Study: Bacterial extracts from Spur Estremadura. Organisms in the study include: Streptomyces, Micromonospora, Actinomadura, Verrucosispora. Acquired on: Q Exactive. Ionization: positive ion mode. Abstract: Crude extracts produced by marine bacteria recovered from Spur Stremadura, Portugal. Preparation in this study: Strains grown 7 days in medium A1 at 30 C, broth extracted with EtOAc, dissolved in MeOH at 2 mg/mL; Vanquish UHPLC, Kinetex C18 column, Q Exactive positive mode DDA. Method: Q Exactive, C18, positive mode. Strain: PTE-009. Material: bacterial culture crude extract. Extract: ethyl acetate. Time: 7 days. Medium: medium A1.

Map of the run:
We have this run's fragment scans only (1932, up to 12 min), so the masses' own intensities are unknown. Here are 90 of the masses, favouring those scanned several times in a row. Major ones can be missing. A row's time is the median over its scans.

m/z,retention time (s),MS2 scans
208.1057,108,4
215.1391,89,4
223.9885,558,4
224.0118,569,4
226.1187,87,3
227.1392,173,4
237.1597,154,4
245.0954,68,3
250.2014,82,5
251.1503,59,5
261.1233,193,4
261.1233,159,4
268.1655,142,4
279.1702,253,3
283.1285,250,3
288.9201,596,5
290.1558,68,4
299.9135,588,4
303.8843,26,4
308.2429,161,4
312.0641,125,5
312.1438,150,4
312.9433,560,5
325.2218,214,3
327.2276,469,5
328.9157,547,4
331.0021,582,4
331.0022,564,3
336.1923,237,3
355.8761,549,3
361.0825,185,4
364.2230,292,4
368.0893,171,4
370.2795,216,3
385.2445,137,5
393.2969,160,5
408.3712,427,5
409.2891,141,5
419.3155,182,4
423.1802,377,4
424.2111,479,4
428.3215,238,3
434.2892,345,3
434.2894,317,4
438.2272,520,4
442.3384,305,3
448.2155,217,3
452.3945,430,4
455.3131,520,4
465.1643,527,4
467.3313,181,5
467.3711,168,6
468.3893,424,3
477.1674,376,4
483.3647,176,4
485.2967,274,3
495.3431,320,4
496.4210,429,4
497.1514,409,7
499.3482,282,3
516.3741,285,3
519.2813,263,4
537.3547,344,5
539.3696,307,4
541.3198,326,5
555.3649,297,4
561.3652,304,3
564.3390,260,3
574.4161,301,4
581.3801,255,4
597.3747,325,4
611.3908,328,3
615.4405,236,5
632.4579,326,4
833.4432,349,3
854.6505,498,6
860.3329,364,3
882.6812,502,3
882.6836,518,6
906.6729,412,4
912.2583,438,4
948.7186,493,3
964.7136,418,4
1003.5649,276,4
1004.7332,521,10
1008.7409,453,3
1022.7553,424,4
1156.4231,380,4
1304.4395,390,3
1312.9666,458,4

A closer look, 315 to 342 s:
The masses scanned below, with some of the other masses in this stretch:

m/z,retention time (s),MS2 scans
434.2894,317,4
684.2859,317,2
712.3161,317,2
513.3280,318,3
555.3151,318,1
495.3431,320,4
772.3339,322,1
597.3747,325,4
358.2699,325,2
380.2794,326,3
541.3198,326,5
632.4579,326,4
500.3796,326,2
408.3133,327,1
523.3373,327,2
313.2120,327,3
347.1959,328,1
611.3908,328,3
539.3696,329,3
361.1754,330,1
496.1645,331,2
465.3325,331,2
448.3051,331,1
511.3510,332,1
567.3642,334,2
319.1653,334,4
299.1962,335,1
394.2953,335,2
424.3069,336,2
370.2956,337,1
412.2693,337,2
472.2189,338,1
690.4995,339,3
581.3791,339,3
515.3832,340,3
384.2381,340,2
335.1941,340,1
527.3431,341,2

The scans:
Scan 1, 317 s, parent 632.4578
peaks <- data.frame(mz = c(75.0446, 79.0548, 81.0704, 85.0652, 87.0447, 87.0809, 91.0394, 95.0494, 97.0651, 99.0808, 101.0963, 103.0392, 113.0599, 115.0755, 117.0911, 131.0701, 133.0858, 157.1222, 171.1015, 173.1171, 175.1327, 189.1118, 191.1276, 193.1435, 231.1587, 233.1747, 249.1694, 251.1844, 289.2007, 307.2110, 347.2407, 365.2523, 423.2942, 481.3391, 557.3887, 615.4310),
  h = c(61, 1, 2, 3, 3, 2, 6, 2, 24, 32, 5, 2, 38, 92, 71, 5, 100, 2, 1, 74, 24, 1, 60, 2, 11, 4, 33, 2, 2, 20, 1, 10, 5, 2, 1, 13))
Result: [M+NH4]+ of C30H62O12; a weak lead is CC(O)COC(C)COC(C)COC(COCC(C)OCC(C)OC(C)CO)COCC(C)OCC(C)OC(C)CO or something close to it. Estimated probability 0.51.
Peak formulas, by exact mass: 75.0446: C3H7O2+ | 91.0394: C3H7O3+ | 97.0651: C6H9O+ | 99.0808: C6H11O+ | 101.0963: C6H13O+ | 113.0599: C6H9O2+ | 115.0755: C6H11O2+ | 117.0911: C6H13O2+ | 131.0701: C6H11O3+ | 133.0858: C6H13O3+ | 173.1171: C9H17O3+ | 175.1327: C9H19O3+ | 191.1276: C9H19O4+ | 231.1587: C12H23O4+ | 249.1694: C12H25O5+ | 307.2110: C15H31O6+ | 615.4310: C30H63O12+ loss of NH3

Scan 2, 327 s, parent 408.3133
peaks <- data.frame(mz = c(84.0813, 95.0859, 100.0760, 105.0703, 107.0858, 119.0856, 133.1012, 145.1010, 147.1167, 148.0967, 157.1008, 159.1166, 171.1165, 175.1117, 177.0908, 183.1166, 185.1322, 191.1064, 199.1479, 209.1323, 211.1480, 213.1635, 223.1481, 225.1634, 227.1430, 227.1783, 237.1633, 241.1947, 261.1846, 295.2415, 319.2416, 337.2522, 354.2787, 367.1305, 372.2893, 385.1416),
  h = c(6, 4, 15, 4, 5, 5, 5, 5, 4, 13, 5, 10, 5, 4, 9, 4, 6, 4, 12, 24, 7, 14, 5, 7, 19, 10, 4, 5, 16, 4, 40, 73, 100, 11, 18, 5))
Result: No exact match. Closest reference: a known compound, CC(CCC(=O)OCCN)C1CCC2C3C(O)CC4CC(O)CCC4(C)C3CC(O)C12C ([M+H]+ 452.3370), shifted by -44.0262 (-C2H4O). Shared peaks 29, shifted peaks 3. So [M+H]+ of C24H41NO4. The scaffold is a hypothesis.
Peak formulas, by exact mass: 95.0859: C7H11+ | 100.0760: C5H10NO+ | 105.0703: C8H9+ | 107.0858: C8H11+ | 119.0856: C9H11+ | 133.1012: C10H13+ | 147.1167: C11H15+ | 157.1008: C12H13+ | 159.1166: C12H15+ | 171.1165: C13H15+ | 175.1117: C12H15O+ | 183.1166: C14H15+ | 185.1322: C14H17+ | 199.1479: C15H19+ | 209.1323: C16H17+ | 211.1480: C16H19+ | 213.1635: C16H21+ | 223.1481: C17H19+ | 295.2415: C22H31+ | 319.2416: C24H31+ | 337.2522: C24H33O+

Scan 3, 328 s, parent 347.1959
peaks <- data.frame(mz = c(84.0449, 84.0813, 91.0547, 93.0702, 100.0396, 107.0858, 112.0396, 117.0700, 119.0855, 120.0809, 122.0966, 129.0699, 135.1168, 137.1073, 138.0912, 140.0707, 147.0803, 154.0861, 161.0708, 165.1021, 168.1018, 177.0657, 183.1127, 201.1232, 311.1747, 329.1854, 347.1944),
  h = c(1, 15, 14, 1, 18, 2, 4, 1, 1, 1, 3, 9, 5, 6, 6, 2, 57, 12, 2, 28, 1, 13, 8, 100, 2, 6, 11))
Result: Tentative composition C19H27N2O4+. Estimated probability 0.60.
Peak formulas, by exact mass: 84.0813: C5H10N+ | 91.0547: C7H7+ | 100.0396: C4H6NO2+ | 129.0699: C10H9+ | 135.1168: C10H15+ | 137.1073: C8H13N2+ | 138.0912: C8H12NO+ | 147.0803: C10H11O+ | 154.0861: C8H12NO2+ | 165.1021: C9H13N2O+ | 177.0657: C9H9N2O2+ | 183.1127: C9H15N2O2+ | 201.1232: C9H17N2O3+ | 329.1854: C19H25N2O3+ loss of H2O | 347.1944: C19H27N2O4+ precursor

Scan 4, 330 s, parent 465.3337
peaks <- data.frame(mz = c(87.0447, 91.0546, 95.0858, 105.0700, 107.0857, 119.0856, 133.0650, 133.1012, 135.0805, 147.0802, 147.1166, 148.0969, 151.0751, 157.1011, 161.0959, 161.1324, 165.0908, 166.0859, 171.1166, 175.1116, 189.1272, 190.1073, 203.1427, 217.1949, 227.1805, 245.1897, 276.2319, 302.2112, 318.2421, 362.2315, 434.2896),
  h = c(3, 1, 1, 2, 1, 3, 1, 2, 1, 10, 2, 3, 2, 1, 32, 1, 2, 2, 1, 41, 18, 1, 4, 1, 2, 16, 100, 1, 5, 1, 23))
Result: Tentative composition C26H45N2O5+. This ion alone may not settle the call. Estimated probability 0.88.
Peak formulas, by exact mass: 147.0802: C10H11O+ | 161.0959: C11H13O+ | 175.1116: C12H15O+ | 189.1272: C13H17O+ | 245.1897: C17H25O+ | 276.2319: C18H30NO+ | 318.2421: C20H32NO2+ | 434.2896: C25H40NO5+ loss of CH5N

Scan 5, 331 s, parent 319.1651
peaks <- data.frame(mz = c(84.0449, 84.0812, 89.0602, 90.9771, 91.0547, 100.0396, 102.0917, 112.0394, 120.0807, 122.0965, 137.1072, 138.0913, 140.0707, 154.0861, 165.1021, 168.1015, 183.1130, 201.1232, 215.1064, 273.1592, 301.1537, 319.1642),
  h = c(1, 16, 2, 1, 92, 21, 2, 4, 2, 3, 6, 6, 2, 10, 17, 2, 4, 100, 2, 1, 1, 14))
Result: [M+H]+ of C17H22N2O4; best candidate, uncertain: Terragine B, O=C(Cc1ccccc1)N(O)CCCCCN1C(=O)CCC1=O. Estimated probability 0.64.
Peak formulas, by exact mass: 84.0812: C5H10N+ | 91.0547: C7H7+ | 100.0396: C4H6NO2+ | 112.0394: C5H6NO2+ | 137.1072: C8H13N2+ | 138.0913: C8H12NO+ | 154.0861: C8H12NO2+ | 165.1021: C9H13N2O+ | 183.1130: C9H15N2O2+ | 201.1232: C9H17N2O3+ | 319.1642: C17H23N2O4+ precursor
Possible structures for C17H22N2O4 [M+H]+ (probability): Terragine B, O=C(Cc1ccccc1)N(O)CCCCCN1C(=O)CCC1=O: 64% | not listed: 36%

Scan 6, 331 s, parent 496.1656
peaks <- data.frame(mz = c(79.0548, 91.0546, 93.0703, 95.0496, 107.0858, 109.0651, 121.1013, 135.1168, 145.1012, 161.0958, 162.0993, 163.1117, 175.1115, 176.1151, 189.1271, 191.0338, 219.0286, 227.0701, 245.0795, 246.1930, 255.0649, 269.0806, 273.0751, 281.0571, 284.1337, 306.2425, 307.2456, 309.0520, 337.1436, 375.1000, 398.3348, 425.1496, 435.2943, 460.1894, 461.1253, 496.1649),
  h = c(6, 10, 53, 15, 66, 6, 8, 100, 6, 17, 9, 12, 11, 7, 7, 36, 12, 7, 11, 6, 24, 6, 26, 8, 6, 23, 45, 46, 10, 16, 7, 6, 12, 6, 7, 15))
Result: Likely formula C25H28Cl2O5 ([M+NH4]+, ion C25H32Cl2NO5+). Estimated probability 0.77.
Peak formulas, by exact mass: 79.0548: C6H7+ | 91.0546: C7H7+ | 93.0703: C7H9+ | 95.0496: C6H7O+ | 107.0858: C8H11+ | 109.0651: C7H9O+ | 121.1013: C9H13+ | 135.1168: C10H15+ | 145.1012: C11H13+ | 161.0958: C11H13O+ | 163.1117: C11H15O+ | 175.1115: C12H15O+ | 189.1271: C13H17O+ | 191.0338: C10H7O4+ | 219.0286: C11H7O5+ | 245.0795: C14H13O4+ | 255.0649: C15H11O4+ | 269.0806: C16H13O4+ | 273.0751: C15H13O5+ | 281.0571: C14H14ClO4+ | 307.2456: C23H31+ | 309.0520: C15H14ClO5+ | 375.1000: C20H20ClO5+ | 460.1894: C25H31ClNO5+ loss of HCl | 461.1253: C25H27Cl2O4+ loss of H2O + NH3 | 496.1649: C25H32Cl2NO5+ precursor
Possible structures for C25H28Cl2O5 [M+NH4]+ (probability): Napyradiomycin B2, C=C1CCC(Cl)C(C)(C)C1CC12OC(C)(C)C(Cl)C=C1C(=O)c1c(O)cc(O)cc1C2=O: 10% | not listed: 90%

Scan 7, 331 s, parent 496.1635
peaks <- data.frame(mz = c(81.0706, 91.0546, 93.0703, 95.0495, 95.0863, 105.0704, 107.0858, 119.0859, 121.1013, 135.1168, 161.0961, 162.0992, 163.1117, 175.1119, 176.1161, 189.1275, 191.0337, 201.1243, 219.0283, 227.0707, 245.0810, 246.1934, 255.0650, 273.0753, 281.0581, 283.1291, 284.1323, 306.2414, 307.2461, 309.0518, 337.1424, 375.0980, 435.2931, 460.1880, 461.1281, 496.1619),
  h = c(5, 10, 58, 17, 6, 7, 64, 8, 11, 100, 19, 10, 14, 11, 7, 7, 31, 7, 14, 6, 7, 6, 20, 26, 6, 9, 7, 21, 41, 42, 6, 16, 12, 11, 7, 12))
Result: Likely formula C25H28Cl2O5 ([M+NH4]+, ion C25H32Cl2NO5+). Estimated probability 0.77.
Peak formulas, by exact mass: 81.0706: C6H9+ | 91.0546: C7H7+ | 93.0703: C7H9+ | 95.0495: C6H7O+ | 95.0863: C7H11+ | 105.0704: C8H9+ | 107.0858: C8H11+ | 119.0859: C9H11+ | 121.1013: C9H13+ | 135.1168: C10H15+ | 161.0961: C11H13O+ | 163.1117: C11H15O+ | 175.1119: C12H15O+ | 189.1275: C13H17O+ | 191.0337: C10H7O4+ | 219.0283: C11H7O5+ | 245.0810: C14H13O4+ | 255.0650: C15H11O4+ | 273.0753: C15H13O5+ | 281.0581: C14H14ClO4+ | 283.1291: C12H24ClO5+ | 307.2461: C23H31+ | 309.0518: C15H14ClO5+ | 375.0980: C20H20ClO5+ | 460.1880: C25H31ClNO5+ loss of HCl | 461.1281: C25H27Cl2O4+ loss of H2O + NH3 | 496.1619: C25H32Cl2NO5+ precursor
Possible structures for C25H28Cl2O5 [M+NH4]+ (probability): Napyradiomycin B2, C=C1CCC(Cl)C(C)(C)C1CC12OC(C)(C)C(Cl)C=C1C(=O)c1c(O)cc(O)cc1C2=O: 10% | not listed: 90%

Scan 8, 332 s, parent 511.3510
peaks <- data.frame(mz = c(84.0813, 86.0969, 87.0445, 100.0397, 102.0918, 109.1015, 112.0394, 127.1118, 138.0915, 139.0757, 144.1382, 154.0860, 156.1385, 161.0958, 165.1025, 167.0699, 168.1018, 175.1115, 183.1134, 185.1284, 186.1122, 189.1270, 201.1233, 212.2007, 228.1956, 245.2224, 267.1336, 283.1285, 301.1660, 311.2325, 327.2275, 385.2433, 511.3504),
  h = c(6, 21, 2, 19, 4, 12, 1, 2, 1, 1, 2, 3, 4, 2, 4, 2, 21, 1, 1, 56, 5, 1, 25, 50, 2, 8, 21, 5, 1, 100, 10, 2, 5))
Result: Low-mass fragments fit 86.0969 C5H12N+, 84.0813 C5H10N+.

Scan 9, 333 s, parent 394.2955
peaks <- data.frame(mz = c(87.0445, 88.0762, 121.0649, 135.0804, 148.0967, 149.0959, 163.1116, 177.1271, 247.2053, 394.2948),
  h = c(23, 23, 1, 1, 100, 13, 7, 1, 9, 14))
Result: Tentative composition C23H40NO4+. Estimated probability 0.86.
Peak formulas, by exact mass: 87.0445: C4H7O2+ | 88.0762: C4H10NO+ | 148.0967: C6H14NO3+ | 149.0959: C10H13O+ | 163.1116: C11H15O+ | 247.2053: C17H27O+ | 394.2948: C23H40NO4+ precursor

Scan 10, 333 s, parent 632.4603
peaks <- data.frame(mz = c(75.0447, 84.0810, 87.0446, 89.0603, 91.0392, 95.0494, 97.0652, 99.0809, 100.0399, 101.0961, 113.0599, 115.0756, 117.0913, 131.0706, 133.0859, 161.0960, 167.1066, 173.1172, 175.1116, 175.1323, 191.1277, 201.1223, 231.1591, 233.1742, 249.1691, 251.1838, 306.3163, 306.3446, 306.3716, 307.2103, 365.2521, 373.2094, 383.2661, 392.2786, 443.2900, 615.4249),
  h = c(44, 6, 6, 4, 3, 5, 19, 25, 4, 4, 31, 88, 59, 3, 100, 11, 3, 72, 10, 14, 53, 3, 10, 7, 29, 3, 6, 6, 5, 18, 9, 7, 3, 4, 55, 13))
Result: [M+NH4]+ of C30H62O12; a weak lead is CC(O)COC(C)COC(C)COC(COCC(C)OCC(C)OC(C)CO)COCC(C)OCC(C)OC(C)CO or something close to it. Estimated probability 0.50.
Peak formulas, by exact mass: 75.0447: C3H7O2+ | 87.0446: C4H7O2+ | 89.0603: C4H9O2+ | 95.0494: C6H7O+ | 97.0652: C6H9O+ | 99.0809: C6H11O+ | 101.0961: C6H13O+ | 113.0599: C6H9O2+ | 115.0756: C6H11O2+ | 117.0913: C6H13O2+ | 133.0859: C6H13O3+ | 161.0960: C11H13O+ | 173.1172: C9H17O3+ | 175.1116: C12H15O+ | 175.1323: C9H19O3+ | 191.1277: C9H19O4+ | 231.1591: C12H23O4+ | 233.1742: C12H25O4+ | 249.1691: C12H25O5+ | 306.3163: C21H40N+ | 307.2103: C15H31O6+ | 373.2094: C15H33O10+ | 443.2900: C20H43O10+

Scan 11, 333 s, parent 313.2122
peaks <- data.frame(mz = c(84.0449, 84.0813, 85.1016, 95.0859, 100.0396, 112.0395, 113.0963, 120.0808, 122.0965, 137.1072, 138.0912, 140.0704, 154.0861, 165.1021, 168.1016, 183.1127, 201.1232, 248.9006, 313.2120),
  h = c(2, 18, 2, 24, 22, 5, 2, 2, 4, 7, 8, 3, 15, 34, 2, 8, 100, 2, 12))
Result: Tentative composition C16H29N2O4+. Estimated probability 0.64.
Peak formulas, by exact mass: 84.0813: C5H10N+ | 95.0859: C7H11+ | 100.0396: C4H6NO2+ | 112.0395: C5H6NO2+ | 137.1072: C8H13N2+ | 138.0912: C8H12NO+ | 154.0861: C8H12NO2+ | 165.1021: C9H13N2O+ | 183.1127: C9H15N2O2+ | 201.1232: C9H17N2O3+ | 313.2120: C16H29N2O4+ precursor

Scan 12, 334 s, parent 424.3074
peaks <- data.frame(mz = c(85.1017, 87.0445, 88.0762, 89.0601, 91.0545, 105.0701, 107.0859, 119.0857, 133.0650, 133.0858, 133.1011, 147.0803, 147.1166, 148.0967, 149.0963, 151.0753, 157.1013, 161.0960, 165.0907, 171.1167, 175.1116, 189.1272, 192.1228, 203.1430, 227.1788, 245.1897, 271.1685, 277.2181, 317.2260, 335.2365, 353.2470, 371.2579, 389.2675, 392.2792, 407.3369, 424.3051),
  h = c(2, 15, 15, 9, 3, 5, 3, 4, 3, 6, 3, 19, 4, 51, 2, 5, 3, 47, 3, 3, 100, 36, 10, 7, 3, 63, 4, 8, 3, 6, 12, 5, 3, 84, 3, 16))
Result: Tentative composition C24H42NO5+. Estimated probability 0.89. Class: Steroids and steroid derivatives. A better scan would help confirm this.
Peak formulas, by exact mass: 87.0445: C4H7O2+ | 105.0701: C8H9+ | 119.0857: C9H11+ | 147.0803: C10H11O+ | 147.1166: C11H15+ | 151.0753: C9H11O2+ | 161.0960: C11H13O+ | 175.1116: C12H15O+ | 189.1272: C13H17O+ | 192.1228: C8H18NO4+ | 203.1430: C14H19O+ | 245.1897: C17H25O+ | 277.2181: C18H29O2+ | 335.2365: C24H31O+ | 353.2470: C24H33O2+ | 371.2579: C24H35O3+ loss of 2 H2O + NH3 | 392.2792: C23H38NO4+ loss of CH4O | 424.3051: C24H42NO5+ precursor

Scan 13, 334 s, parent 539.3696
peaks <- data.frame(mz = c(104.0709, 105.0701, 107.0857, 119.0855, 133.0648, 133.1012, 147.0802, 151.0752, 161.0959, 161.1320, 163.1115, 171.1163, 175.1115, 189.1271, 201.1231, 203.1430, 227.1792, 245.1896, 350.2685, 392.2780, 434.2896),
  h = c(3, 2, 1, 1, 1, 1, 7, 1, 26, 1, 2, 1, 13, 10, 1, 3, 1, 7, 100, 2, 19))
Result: Candidate ion formulas, none certain: C29H51N2O7+, score 0.12.

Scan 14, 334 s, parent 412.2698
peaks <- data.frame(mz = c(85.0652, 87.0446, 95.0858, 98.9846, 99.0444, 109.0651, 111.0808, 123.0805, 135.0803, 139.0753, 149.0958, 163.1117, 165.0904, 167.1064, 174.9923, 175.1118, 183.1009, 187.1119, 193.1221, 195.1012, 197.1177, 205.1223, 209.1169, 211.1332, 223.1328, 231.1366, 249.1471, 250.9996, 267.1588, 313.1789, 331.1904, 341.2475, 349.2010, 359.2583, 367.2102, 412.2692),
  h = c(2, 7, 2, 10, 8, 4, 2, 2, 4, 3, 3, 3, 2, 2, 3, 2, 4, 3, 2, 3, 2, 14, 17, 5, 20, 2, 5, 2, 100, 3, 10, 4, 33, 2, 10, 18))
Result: Low-mass fragments fit 87.0446 C4H7O2+. Candidate ion formulas, none certain: C22H38NO6+, score 0.50.

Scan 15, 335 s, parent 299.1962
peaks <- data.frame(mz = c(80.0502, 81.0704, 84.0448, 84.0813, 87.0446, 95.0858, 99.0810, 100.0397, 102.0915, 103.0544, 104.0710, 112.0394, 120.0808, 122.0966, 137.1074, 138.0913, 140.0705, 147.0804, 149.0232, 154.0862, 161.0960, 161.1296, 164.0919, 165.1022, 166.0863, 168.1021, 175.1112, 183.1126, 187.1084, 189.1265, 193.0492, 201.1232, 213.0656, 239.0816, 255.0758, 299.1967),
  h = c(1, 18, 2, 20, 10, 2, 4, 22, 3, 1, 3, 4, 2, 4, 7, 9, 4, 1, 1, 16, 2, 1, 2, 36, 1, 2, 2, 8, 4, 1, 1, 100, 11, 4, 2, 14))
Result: Likely formula C15H26N2O4 ([M+H]+, ion C15H27N2O4+). Estimated probability 0.87.
Peak formulas, by exact mass: 81.0704: C6H9+ | 84.0813: C5H10N+ | 87.0446: C4H7O2+ | 100.0397: C4H6NO2+ | 112.0394: C5H6NO2+ | 122.0966: C8H12N+ | 137.1074: C8H13N2+ | 138.0913: C8H12NO+ | 140.0705: C7H10NO2+ | 154.0862: C8H12NO2+ | 165.1022: C9H13N2O+ | 183.1126: C9H15N2O2+ | 201.1232: C9H17N2O3+ loss of C6H10O | 299.1967: C15H27N2O4+ precursor

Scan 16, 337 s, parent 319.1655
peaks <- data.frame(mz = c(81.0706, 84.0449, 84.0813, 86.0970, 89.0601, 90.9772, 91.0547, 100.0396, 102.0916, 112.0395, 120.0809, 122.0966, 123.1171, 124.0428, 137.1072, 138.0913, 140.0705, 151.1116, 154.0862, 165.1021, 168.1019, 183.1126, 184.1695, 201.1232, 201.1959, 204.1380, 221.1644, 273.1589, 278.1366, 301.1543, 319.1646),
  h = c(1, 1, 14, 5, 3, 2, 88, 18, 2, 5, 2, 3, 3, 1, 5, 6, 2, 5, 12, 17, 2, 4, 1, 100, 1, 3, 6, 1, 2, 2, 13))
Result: [M+H]+ of C17H22N2O4; best candidate, uncertain: Terragine B, O=C(Cc1ccccc1)N(O)CCCCCN1C(=O)CCC1=O. Estimated probability 0.64.
Peak formulas, by exact mass: 84.0813: C5H10N+ | 86.0970: C5H12N+ | 91.0547: C7H7+ | 100.0396: C4H6NO2+ | 112.0395: C5H6NO2+ | 137.1072: C8H13N2+ | 138.0913: C8H12NO+ | 151.1116: C10H15O+ | 154.0862: C8H12NO2+ | 165.1021: C9H13N2O+ | 201.1232: C9H17N2O3+ | 221.1644: C13H21N2O+ loss of C4H2O3 | 319.1646: C17H23N2O4+ precursor
Possible structures for C17H22N2O4 [M+H]+ (probability): Terragine B, O=C(Cc1ccccc1)N(O)CCCCCN1C(=O)CCC1=O: 64% | not listed: 36%

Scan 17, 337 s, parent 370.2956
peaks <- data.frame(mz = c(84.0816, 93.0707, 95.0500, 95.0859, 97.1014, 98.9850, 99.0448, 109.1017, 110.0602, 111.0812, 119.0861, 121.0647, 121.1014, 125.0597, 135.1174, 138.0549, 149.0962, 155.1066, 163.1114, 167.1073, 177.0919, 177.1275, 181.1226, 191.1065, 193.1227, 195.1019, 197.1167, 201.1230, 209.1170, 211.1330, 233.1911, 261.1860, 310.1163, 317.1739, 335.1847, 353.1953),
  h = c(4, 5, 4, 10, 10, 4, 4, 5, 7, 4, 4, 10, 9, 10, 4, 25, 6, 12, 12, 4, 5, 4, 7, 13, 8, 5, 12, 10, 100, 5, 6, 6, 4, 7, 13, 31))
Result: Tentative composition C21H40NO4+. The call may need more than this one scan. Much of the strong signal is not assigned to this ion.

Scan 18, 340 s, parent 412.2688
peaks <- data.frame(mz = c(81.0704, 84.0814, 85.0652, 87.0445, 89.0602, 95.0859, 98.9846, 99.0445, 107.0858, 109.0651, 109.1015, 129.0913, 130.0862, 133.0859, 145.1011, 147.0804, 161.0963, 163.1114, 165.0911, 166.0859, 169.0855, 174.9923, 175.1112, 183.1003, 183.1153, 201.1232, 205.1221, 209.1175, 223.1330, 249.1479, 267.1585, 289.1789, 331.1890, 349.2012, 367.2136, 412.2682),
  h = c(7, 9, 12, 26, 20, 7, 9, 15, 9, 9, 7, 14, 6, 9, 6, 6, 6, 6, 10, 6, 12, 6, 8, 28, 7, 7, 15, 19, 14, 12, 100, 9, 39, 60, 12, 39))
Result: Neutral losses: C2H7N to 367.2136. Low-mass fragments fit 89.0602 C4H9O2+, 87.0445 C4H7O2+, 84.0814 C5H10N+. Candidate ion formulas, none certain: C22H38NO6+, score 0.41.

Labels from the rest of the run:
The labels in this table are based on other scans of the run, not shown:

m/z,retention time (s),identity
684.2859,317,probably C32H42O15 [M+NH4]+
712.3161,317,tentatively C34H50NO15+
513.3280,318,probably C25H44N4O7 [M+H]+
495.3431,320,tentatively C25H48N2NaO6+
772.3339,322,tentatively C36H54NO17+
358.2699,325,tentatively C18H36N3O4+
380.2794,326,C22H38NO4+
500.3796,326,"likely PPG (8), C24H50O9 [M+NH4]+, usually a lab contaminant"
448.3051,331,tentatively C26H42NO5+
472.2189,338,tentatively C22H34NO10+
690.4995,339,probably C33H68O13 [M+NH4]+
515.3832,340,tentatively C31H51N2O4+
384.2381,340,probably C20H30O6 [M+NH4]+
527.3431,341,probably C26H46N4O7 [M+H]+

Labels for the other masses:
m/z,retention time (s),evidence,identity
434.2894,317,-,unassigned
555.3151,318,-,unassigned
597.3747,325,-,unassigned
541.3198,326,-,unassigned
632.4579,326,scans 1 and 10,"tentatively CC(O)COC(C)COC(C)COC(COCC(C)OCC(C)OC(C)CO)COCC(C)OCC(C)OC(C)CO or an isomer, C30H62O12 [M+NH4]+, usually a lab contaminant"
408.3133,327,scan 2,probably C24H41NO4 [M+H]+
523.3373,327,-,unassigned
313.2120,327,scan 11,tentatively C16H29N2O4+
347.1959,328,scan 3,tentatively C19H27N2O4+
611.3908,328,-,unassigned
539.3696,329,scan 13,unassigned
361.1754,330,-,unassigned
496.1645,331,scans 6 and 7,probably C25H28Cl2O5 [M+NH4]+
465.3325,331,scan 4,tentatively C26H45N2O5+
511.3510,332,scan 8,unassigned
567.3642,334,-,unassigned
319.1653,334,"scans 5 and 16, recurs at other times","tentatively Terragine B, C17H22N2O4 [M+H]+ (perhaps background, or a peak's tail)"
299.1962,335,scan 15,probably C15H26N2O4 [M+H]+
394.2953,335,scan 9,tentatively C23H40NO4+
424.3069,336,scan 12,tentatively C24H42NO5+
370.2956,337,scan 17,tentatively C21H40NO4+ (the spectrum may be mixed)
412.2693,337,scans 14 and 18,unassigned
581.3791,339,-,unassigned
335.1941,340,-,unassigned